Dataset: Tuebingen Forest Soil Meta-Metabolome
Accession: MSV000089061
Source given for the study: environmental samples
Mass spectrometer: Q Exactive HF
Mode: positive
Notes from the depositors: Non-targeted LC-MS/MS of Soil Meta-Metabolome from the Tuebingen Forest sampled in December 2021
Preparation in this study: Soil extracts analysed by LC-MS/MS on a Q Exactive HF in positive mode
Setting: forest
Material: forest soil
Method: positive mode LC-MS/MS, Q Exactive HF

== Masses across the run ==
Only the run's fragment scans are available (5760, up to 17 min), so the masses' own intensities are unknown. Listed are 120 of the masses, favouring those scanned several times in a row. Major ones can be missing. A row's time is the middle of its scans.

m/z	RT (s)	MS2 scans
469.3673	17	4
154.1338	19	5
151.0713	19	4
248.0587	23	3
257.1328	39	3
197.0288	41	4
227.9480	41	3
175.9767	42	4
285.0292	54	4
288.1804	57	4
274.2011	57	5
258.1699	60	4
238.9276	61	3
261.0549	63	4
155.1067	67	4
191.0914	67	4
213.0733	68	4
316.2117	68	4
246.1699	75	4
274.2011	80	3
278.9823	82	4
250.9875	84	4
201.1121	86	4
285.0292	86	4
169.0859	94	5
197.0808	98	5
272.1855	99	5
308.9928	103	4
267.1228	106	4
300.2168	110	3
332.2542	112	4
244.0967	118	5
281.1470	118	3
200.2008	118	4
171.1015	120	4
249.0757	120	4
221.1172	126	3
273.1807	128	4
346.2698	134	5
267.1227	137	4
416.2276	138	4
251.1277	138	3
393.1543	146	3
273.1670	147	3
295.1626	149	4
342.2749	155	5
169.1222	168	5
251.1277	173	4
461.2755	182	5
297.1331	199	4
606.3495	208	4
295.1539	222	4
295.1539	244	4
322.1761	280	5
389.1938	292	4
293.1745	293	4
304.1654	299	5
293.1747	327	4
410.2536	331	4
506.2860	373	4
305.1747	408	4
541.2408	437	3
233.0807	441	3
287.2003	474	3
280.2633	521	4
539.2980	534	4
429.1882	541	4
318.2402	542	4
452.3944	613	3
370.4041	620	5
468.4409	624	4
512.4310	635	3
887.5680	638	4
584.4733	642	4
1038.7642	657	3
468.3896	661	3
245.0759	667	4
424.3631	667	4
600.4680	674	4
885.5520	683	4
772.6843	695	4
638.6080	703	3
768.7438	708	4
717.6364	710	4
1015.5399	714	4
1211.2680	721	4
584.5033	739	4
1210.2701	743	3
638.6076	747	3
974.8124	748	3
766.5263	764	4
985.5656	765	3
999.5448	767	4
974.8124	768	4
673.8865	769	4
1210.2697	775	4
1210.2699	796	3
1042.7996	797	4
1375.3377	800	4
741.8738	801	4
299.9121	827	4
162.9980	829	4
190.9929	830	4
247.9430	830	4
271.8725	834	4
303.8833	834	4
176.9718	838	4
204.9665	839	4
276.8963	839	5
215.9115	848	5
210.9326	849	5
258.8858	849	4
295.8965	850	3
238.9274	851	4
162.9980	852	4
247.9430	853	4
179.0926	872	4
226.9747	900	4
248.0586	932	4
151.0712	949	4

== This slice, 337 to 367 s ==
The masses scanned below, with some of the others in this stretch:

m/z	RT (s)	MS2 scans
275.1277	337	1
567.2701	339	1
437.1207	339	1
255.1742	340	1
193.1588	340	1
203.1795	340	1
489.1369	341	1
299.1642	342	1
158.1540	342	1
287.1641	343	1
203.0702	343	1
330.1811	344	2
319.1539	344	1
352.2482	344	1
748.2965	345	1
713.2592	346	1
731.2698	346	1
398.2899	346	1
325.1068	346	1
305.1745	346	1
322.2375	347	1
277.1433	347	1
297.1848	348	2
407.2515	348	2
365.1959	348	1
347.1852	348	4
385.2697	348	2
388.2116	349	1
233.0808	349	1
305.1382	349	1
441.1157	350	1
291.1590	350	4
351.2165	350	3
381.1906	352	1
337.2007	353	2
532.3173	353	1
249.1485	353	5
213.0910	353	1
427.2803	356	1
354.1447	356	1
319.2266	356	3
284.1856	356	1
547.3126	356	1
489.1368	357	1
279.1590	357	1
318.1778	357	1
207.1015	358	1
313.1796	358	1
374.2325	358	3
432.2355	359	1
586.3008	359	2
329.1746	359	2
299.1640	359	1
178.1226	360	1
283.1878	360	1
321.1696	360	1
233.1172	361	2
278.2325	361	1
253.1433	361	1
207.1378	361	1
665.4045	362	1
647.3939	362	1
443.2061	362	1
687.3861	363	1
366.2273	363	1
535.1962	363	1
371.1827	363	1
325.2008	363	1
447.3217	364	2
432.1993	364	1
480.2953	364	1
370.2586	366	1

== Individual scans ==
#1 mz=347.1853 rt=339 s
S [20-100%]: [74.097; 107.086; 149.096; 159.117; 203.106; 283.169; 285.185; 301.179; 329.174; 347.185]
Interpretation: Ion formula C20H27O5+; adduct and structure open. Confidence 1.00.
Peak assignments: 107.086 = C8H11+; 203.106 = C13H15O2+; 285.185 = C19H25O2+ (CH2O3 lost); 347.185 = precursor

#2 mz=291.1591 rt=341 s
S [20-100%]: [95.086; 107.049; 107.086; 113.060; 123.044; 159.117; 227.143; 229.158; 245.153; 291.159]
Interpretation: Ion formula C17H23O4+; adduct and structure open. Confidence 0.99.
Peak assignments: 95.086 = C7H11+; 107.049 = C7H7O+; 107.086 = C8H11+; 113.060 = C6H9O2+; 123.044 = C7H7O2+; 227.143 = C16H19O+ (CH2O2 + H2O lost); 229.158 = C16H21O+ (CH2O3 lost); 245.153 = C16H21O2+ (CH2O2 lost); 291.159 = precursor

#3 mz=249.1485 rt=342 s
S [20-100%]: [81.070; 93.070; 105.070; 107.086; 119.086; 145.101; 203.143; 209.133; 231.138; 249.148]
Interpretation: Mass differences fit H2O to 231.138, CH2O2 to 203.143. Fragments with one fitting formula: 119.086 C9H11+, 107.086 C8H11+, 105.070 C8H9+, 93.070 C7H9+, 81.070 C6H9+.

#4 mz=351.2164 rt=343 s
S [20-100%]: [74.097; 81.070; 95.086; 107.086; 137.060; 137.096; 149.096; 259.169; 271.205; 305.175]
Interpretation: C20H31O5+; most likely C20H30O5 as [M+H]+. No structure assigned. Confidence 0.83.
Peak assignments: 81.070 = C6H9+; 95.086 = C7H11+; 107.086 = C8H11+; 137.060 = C8H9O2+; 137.096 = C9H13O+; 259.169 = C17H23O2+ (C3H8O3 lost); 305.175 = C18H25O4+ (C2H6O lost)

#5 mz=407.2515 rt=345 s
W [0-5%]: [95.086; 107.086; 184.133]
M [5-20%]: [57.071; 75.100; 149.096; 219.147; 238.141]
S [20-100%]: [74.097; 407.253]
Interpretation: Fragments with one fitting formula: 74.097 C4H12N+.

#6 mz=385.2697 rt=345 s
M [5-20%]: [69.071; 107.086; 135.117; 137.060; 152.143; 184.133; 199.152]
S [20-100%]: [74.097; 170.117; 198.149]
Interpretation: Ion formula probably C20H37N2O5+. Another ion of the same compound would help confirm this. Confidence 0.81.
Peak assignments: 69.071 = C5H9+; 74.097 = C4H12N+; 107.086 = C8H11+; 135.117 = C10H15+; 137.060 = C8H9O2+; 152.143 = C10H18N+; 170.117 = C9H16NO2+; 184.133 = C10H18NO2+; 198.149 = C11H20NO2+

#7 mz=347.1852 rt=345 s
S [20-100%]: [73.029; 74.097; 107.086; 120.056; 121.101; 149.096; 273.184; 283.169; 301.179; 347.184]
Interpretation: Ion formula C20H27O5+; adduct and structure open. Confidence 1.00. Likely class: Prenol lipids.
Peak assignments: 73.029 = C3H5O2+; 107.086 = C8H11+; 347.184 = precursor

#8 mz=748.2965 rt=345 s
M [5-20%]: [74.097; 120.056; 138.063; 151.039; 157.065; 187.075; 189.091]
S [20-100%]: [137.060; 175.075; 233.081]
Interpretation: Ion formula C40H46NO13+; adduct and structure open. Another ion of the same compound would help confirm this. Confidence 0.96.
Peak assignments: 137.060 = C8H9O2+; 151.039 = C8H7O3+; 157.065 = C11H9O+; 175.075 = C11H11O2+; 187.075 = C12H11O2+; 189.091 = C12H13O2+; 233.081 = C13H13O4+

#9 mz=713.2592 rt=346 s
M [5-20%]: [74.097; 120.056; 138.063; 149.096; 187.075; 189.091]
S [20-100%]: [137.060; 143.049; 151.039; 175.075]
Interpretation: Ion formula probably C40H41O12+. Confidence 0.81.
Peak assignments: 137.060 = C8H9O2+; 143.049 = C10H7O+; 151.039 = C8H7O3+; 175.075 = C11H11O2+; 187.075 = C12H11O2+; 189.091 = C12H13O2+

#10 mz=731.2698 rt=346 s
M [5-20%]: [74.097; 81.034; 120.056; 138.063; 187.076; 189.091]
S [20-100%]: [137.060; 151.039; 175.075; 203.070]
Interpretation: Ion formula C40H43O13+; adduct and structure open. Confidence 1.00.
Peak assignments: 81.034 = C5H5O+; 137.060 = C8H9O2+; 151.039 = C8H7O3+; 175.075 = C11H11O2+; 187.076 = C12H11O2+; 189.091 = C12H13O2+; 203.070 = C12H11O3+

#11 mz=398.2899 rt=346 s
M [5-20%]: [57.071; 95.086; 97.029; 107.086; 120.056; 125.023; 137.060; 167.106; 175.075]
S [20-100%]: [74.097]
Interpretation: Ion formula probably C22H40NO5+. Confidence 0.78.
Peak assignments: 57.071 = C4H9+; 95.086 = C7H11+; 97.029 = C5H5O2+; 107.086 = C8H11+; 125.023 = C6H5O3+; 137.060 = C8H9O2+; 167.106 = C10H15O2+; 175.075 = C11H11O2+

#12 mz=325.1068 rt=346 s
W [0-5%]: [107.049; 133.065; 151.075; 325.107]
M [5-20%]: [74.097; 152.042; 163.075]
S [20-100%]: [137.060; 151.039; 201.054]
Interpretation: C19H17O5+; most likely C19H16O5 as [M+H]+. No structure assigned. Confidence 0.85.
Peak assignments: 107.049 = C7H7O+; 137.060 = C8H9O2+; 151.039 = C8H7O3+; 163.075 = C10H11O2+; 325.107 = precursor

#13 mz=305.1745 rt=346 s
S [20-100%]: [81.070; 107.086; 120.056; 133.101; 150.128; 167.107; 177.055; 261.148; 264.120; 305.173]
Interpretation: Ion formula C18H25O4+; adduct and structure open. Confidence 1.00.
Peak assignments: 81.070 = C6H9+; 107.086 = C8H11+; 167.107 = C10H15O2+; 177.055 = C10H9O3+; 305.173 = precursor

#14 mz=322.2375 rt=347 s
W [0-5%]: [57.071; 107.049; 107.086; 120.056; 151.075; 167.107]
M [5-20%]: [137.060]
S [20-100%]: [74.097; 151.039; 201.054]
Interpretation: Ion formula C19H32NO3+; adduct and structure open. Confidence 1.00.
Peak assignments: 107.086 = C8H11+; 137.060 = C8H9O2+; 151.039 = C8H7O3+; 167.107 = C10H15O2+

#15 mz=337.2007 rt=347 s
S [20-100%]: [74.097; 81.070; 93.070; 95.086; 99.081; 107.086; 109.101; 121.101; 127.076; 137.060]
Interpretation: C19H29O5+; most likely C19H28O5 as [M+H]+. No structure assigned. Confidence 0.71.
Peak assignments: 81.070 = C6H9+; 93.070 = C7H9+; 95.086 = C7H11+; 99.081 = C6H11O+; 107.086 = C8H11+; 109.101 = C8H13+; 127.076 = C7H11O2+; 137.060 = C8H9O2+

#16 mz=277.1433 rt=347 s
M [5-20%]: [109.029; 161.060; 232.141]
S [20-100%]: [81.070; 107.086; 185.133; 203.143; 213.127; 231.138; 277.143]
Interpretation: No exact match. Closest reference: parthenolide, C=C1C(=O)OC2C1CCC(C)=CCCC1(C)OC21 ([M+H]+ 249.1485), shifted by +27.9949 (+CO). So [M+H]+ of C16H20O4. The formula is firmer than the structure.
Peak assignments: 81.070 = C6H9+; 107.086 = C8H11+; 161.060 = C10H9O2+; 185.133 = C14H17+ (C2H4O4 lost); 203.143 = C14H19O+ (C2H2O3 lost); 213.127 = C15H17O+ (CH2O2 + H2O lost); 231.138 = C15H19O2+ (CH2O2 lost); 277.143 = precursor

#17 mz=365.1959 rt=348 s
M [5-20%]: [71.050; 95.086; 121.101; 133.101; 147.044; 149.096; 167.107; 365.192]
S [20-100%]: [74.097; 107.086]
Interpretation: C20H29O6+; most likely C20H28O6 as [M+H]+. No structure assigned. Confidence 0.87.
Peak assignments: 71.050 = C4H7O+; 95.086 = C7H11+; 107.086 = C8H11+; 147.044 = C9H7O2+; 167.107 = C10H15O2+; 365.192 = precursor

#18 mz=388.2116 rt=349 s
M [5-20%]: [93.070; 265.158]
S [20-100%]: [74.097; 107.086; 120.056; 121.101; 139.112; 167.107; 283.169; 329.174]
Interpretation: Ion formula probably C22H30NO5+. Confidence 0.69.
Structure candidates for C22H29NO5 [M+H]+, most likely first: tirandamycin C, CC(C=CC(O)=C1C(=O)CNC1=O)=CC(C)C1OC2(C)OC(CC=C2C)C1C: 0.38; CC(C=CC(O)C1=C(O)C=NC1=O)=CC(C)C1OC2(C)OC(CC=C2C)C1C: 0.05; other: 0.57
Peak assignments: 74.097 = C4H12N+; 93.070 = C7H9+; 107.086 = C8H11+; 139.112 = C9H15O+; 167.107 = C10H15O2+; 329.174 = C20H25O4+ (C2H5NO lost)

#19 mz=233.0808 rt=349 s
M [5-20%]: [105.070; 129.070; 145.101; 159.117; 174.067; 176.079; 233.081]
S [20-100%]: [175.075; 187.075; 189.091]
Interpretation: Ion formula C13H13O4+; adduct and structure open. Confidence 1.00.
Peak assignments: 105.070 = C8H9+; 129.070 = C10H9+; 174.067 = C11H10O2+•; 175.075 = C11H11O2+ (C2H2O2 lost); 187.075 = C12H11O2+ (CH2O2 lost); 189.091 = C12H13O2+ (CO2 lost); 233.081 = precursor

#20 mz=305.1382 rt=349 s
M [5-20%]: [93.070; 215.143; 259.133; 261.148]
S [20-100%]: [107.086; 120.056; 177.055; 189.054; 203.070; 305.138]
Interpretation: C17H21O5+; most likely C17H20O5 as [M+H]+. No structure assigned. Confidence 0.82.
Structure candidates for C17H20O5 [M+H]+, most likely first: CC1(C(=O)O)CCCC2(C)c3ccc(O)c(O)c3C(=O)CC12 (in silico): 0.09; CC1(C(=O)O)CCCC2(C)c3cc(O)c(O)cc3C(=O)CC12 (in silico): 0.03; other: 0.88
Peak assignments: 93.070 = C7H9+; 107.086 = C8H11+; 177.055 = C10H9O3+; 189.054 = C11H9O3+; 203.070 = C12H11O3+; 215.143 = C15H19O+ (C2H2O4 lost); 259.133 = C16H19O3+ (CH2O2 lost); 261.148 = C16H21O3+ (CO2 lost); 305.138 = precursor

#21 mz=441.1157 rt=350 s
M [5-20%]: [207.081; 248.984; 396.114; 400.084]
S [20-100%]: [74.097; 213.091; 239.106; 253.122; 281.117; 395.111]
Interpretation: Ion formula probably C21H22NaO9+. Confidence 0.56.
Peak assignments: 207.081 = C15H11O+; 213.091 = C14H13O2+; 239.106 = C16H15O2+; 253.122 = C17H17O2+; 281.117 = C18H17O3+; 395.111 = C20H20NaO7+ (CH2O2 lost)

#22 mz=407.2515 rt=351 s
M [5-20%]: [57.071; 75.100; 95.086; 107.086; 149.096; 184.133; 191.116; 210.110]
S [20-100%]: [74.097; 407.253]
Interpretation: Fragments with one fitting formula: 107.086 C8H11+, 95.086 C7H11+, 74.097 C4H12N+.

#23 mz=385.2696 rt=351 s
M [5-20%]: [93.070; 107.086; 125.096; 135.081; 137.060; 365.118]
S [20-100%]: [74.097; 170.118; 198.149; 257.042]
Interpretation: Ion formula probably C20H37N2O5+. Another ion of the same compound would help confirm this. Confidence 0.83.
Peak assignments: 74.097 = C4H12N+; 93.070 = C7H9+; 107.086 = C8H11+; 125.096 = C8H13O+; 137.060 = C8H9O2+; 170.118 = C9H16NO2+; 198.149 = C11H20NO2+

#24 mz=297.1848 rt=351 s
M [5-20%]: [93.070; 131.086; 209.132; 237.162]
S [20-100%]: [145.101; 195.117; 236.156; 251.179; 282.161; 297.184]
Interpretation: Ion formula C20H25O2+; adduct and structure open. Confidence 1.00. Likely class: Prenol lipids.
Peak assignments: 93.070 = C7H9+; 195.117 = C15H15+; 209.132 = C16H17+ (C4H8O2 lost); 236.156 = C18H20+•; 251.179 = C19H23+ (CH2O2 lost); 297.184 = precursor

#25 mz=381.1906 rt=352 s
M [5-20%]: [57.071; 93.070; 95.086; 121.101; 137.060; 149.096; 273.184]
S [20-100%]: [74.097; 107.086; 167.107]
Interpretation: C20H29O7+; most likely C20H28O7 as [M+H]+. No structure assigned. Much of the strong signal is not assigned to this ion.

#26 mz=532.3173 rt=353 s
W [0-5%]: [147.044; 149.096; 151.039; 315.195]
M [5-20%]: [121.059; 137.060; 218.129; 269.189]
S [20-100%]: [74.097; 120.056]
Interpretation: Fragments with one fitting formula: 120.056 C6H6N3+, 74.097 C4H12N+. Formula candidates: C32H42N3O4+ 0.11.

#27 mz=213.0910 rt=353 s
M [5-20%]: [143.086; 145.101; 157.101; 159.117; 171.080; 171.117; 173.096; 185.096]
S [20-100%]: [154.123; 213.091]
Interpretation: Ion formula C14H13O2+; adduct and structure open. Confidence 0.99.
Peak assignments: 143.086 = C11H11+ (C3H2O2 lost); 157.101 = C12H13+ (C2O2 lost); 171.080 = C12H11O+ (C2H2O lost); 185.096 = C13H13O+ (CO lost); 213.091 = precursor

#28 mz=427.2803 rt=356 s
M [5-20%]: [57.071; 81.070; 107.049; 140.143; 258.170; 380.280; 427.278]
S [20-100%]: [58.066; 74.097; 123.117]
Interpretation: C22H39N2O6+; most likely C22H38N2O6 as [M+H]+. No structure assigned. A better scan would help confirm this. Confidence 0.71.
Peak assignments: 57.071 = C4H9+; 58.066 = C3H8N+; 74.097 = C4H12N+; 81.070 = C6H9+; 107.049 = C7H7O+; 123.117 = C9H15+; 140.143 = C9H18N+; 258.170 = C13H24NO4+; 427.278 = precursor

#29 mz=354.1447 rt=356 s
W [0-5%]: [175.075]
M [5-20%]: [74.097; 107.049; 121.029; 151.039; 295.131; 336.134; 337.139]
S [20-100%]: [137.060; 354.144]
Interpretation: C19H20N3O4+; most likely C19H19N3O4 as [M+H]+. No structure assigned. Confidence 0.83.
Peak assignments: 74.097 = C4H12N+; 107.049 = C7H7O+; 121.029 = C7H5O2+; 137.060 = C8H9O2+; 151.039 = C8H7O3+; 175.075 = C11H11O2+; 354.144 = precursor

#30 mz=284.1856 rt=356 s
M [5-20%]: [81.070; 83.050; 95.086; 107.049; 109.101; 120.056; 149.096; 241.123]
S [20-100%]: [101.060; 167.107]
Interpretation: C15H26NO4+; most likely C15H22O4 as [M+NH4]+. No structure assigned. Confidence 0.87.
Peak assignments: 81.070 = C6H9+; 83.050 = C5H7O+; 95.086 = C7H11+; 101.060 = C5H9O2+; 107.049 = C7H7O+; 109.101 = C8H13+; 167.107 = C10H15O2+

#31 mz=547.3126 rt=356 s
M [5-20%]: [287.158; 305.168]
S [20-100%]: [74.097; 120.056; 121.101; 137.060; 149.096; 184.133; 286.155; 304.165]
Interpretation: Fragments with one fitting formula: 120.056 C6H6N3+, 74.097 C4H12N+. Formula candidates: C28H43N4O7+ 0.14.

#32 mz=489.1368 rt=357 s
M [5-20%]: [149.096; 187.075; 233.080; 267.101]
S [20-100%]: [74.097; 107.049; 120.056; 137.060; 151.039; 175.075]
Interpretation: Ion formula probably C22H26NaO11+. Confidence 0.56.
Peak assignments: 107.049 = C7H7O+; 137.060 = C8H9O2+; 151.039 = C8H7O3+; 175.075 = C11H11O2+; 187.075 = C12H11O2+

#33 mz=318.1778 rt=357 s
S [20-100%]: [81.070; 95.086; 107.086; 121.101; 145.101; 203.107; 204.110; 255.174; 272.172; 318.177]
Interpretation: C19H25O4+; most likely C19H24O4 as [M+H]+. No structure assigned. The selected precursor is its M+1 isotope peak. Confidence 0.88.

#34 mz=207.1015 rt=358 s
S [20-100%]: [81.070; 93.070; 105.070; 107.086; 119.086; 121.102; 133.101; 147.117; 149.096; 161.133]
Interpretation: Ion formula probably C12H15O3+. Confidence 0.86.
Peak assignments: 81.070 = C6H9+; 93.070 = C7H9+; 105.070 = C8H9+; 107.086 = C8H11+; 119.086 = C9H11+ (C3H4O3 lost)

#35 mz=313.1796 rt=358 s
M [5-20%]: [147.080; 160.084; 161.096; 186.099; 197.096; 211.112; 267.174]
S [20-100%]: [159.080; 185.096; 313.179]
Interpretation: Ion formula C20H25O3+; adduct and structure open. Confidence 1.00. Likely class: Prenol lipids.
Peak assignments: 159.080 = C11H11O+; 161.096 = C11H13O+; 185.096 = C13H13O+; 197.096 = C14H13O+; 211.112 = C15H15O+; 313.179 = precursor

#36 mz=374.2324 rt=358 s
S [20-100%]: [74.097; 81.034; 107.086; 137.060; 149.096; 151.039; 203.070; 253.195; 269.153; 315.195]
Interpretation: Ion formula C22H32NO4+; adduct and structure open. Confidence 0.99.
Peak assignments: 74.097 = C4H12N+; 81.034 = C5H5O+; 107.086 = C8H11+; 137.060 = C8H9O2+; 151.039 = C8H7O3+; 203.070 = C12H11O3+; 253.195 = C19H25+; 269.153 = C18H21O2+

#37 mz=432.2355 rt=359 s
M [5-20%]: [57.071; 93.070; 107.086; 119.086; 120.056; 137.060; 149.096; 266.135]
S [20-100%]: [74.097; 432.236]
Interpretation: Ion formula C22H35NNaO6+; adduct and structure open. Another ion of the same compound would help confirm this. Confidence 0.92.
Peak assignments: 57.071 = C4H9+; 74.097 = C4H12N+; 93.070 = C7H9+; 107.086 = C8H11+; 119.086 = C9H11+; 137.060 = C8H9O2+; 432.236 = precursor

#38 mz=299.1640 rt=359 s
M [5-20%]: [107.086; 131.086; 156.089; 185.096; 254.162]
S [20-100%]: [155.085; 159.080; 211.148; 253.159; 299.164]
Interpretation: Ion formula C19H23O3+; adduct and structure open. Confidence 1.00.
Peak assignments: 107.086 = C8H11+; 155.085 = C12H11+; 159.080 = C11H11O+; 185.096 = C13H13O+; 211.148 = C16H19+ (C3H4O3 lost); 253.159 = C18H21O+ (CH2O2 lost); 299.164 = precursor

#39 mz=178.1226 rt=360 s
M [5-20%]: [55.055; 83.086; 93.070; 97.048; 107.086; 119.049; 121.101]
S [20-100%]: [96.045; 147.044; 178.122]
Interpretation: C11H16NO+; most likely C11H15NO as [M+H]+. No structure assigned. Confidence 0.84.
Peak assignments: 55.055 = C4H7+; 83.086 = C6H11+ (C5H5NO lost); 93.070 = C7H9+ (C4H7NO lost); 96.045 = C5H6NO+ (C6H10 lost); 107.086 = C8H11+ (C3H5NO lost); 119.049 = C8H7O+ (C3H9N lost); 178.122 = precursor

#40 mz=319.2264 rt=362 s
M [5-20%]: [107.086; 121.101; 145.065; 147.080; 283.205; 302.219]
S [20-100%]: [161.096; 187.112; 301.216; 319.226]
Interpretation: C20H31O3+; most likely C20H30O3 as [M+H]+. No structure assigned. Confidence 0.83.
Peak assignments: 107.086 = C8H11+; 145.065 = C10H9O+; 161.096 = C11H13O+; 187.112 = C13H15O+; 319.226 = precursor

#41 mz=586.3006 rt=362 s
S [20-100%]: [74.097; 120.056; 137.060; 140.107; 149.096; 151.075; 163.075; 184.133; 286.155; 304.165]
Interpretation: Ion formula probably C32H44NO9+. Confidence 0.51.
Peak assignments: 74.097 = C4H12N+; 137.060 = C8H9O2+; 140.107 = C8H14NO+; 151.075 = C9H11O2+; 163.075 = C10H11O2+; 184.133 = C10H18NO2+

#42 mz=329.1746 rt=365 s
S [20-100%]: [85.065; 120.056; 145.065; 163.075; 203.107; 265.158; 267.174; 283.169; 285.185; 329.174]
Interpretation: C20H25O4+; most likely C20H24O4 as [M+H]+. No structure assigned. Confidence 0.84.
Peak assignments: 85.065 = C5H9O+; 145.065 = C10H9O+; 163.075 = C10H11O2+; 203.107 = C13H15O2+; 265.158 = C19H21O+ (CH2O2 + H2O lost); 285.185 = C19H25O2+ (CO2 lost); 329.174 = precursor

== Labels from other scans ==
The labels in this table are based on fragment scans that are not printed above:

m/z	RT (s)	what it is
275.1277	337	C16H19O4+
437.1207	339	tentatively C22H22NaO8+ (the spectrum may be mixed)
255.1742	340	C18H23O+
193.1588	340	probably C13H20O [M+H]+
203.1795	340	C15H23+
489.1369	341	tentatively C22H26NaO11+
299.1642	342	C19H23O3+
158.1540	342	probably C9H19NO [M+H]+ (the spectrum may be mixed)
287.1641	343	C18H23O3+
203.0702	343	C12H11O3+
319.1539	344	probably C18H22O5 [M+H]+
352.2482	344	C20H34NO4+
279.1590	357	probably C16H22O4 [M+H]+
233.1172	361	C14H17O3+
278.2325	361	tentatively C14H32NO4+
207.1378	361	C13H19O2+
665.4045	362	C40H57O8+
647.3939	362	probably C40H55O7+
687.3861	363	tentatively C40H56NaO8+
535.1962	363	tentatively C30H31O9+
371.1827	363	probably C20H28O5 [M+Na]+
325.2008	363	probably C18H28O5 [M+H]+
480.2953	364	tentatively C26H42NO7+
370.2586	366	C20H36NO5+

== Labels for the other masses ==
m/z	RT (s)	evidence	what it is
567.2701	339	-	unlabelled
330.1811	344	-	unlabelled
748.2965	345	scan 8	probably C40H46NO13+
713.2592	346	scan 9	tentatively C40H41O12+
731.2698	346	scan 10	C40H43O13+
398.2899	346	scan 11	tentatively C22H40NO5+
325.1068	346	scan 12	probably C19H16O5 [M+H]+
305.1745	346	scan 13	C18H25O4+
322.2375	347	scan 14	C19H32NO3+
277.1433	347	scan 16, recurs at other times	probably C16H20O4 [M+H]+ (perhaps background, or a peak's tail)
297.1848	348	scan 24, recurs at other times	C20H25O2+ (perhaps background, or a peak's tail)
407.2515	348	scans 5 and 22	unlabelled
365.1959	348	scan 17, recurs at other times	probably C20H28O6 [M+H]+ (perhaps background, or a peak's tail)
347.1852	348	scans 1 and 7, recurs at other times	C20H27O5+ (perhaps background, or a peak's tail)
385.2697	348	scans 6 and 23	tentatively C20H37N2O5+
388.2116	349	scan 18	tentatively C22H30NO5+
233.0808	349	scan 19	C13H13O4+
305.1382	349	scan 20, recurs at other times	probably C17H20O5 [M+H]+ (perhaps background, or a peak's tail)
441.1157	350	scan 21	tentatively C21H22NaO9+
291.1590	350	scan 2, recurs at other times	C17H23O4+ (perhaps background, or a peak's tail)
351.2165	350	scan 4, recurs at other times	probably C20H30O5 [M+H]+ (perhaps background, or a peak's tail)
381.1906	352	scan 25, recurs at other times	probably C20H28O7 [M+H]+ (the spectrum may be mixed) (perhaps background, or a peak's tail)
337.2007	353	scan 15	probably C19H28O5 [M+H]+
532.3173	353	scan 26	unlabelled
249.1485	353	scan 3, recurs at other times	unlabelled (perhaps background, or a peak's tail)
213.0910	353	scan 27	C14H13O2+
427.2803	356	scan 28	probably C22H38N2O6 [M+H]+
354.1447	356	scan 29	probably C19H19N3O4 [M+H]+
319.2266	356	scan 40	probably C20H30O3 [M+H]+
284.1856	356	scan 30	probably C15H22O4 [M+NH4]+
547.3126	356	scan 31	unlabelled
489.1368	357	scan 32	tentatively C22H26NaO11+
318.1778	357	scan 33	perhaps an isotope peak of C19H25O4+
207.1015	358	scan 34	tentatively C12H15O3+
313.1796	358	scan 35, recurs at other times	C20H25O3+ (perhaps background, or a peak's tail)
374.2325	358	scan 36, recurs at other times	C22H32NO4+ (perhaps background, or a peak's tail)
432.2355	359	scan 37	probably C22H35NNaO6+
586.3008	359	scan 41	tentatively C32H44NO9+
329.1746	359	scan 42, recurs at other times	probably C20H24O4 [M+H]+ (perhaps background, or a peak's tail)
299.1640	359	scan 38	C19H23O3+
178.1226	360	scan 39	probably C11H15NO [M+H]+
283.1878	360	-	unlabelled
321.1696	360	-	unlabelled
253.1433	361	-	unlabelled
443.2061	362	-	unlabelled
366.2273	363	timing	probably [M+NH4]+ of the molecule that gives 371.1827 (C20H28O5)
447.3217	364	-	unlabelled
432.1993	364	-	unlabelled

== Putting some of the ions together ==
- At 363 s, 2 masses probably come from one molecule, C20H28O5: 371.1827 [M+Na]+ and 366.2273 [M+NH4]+.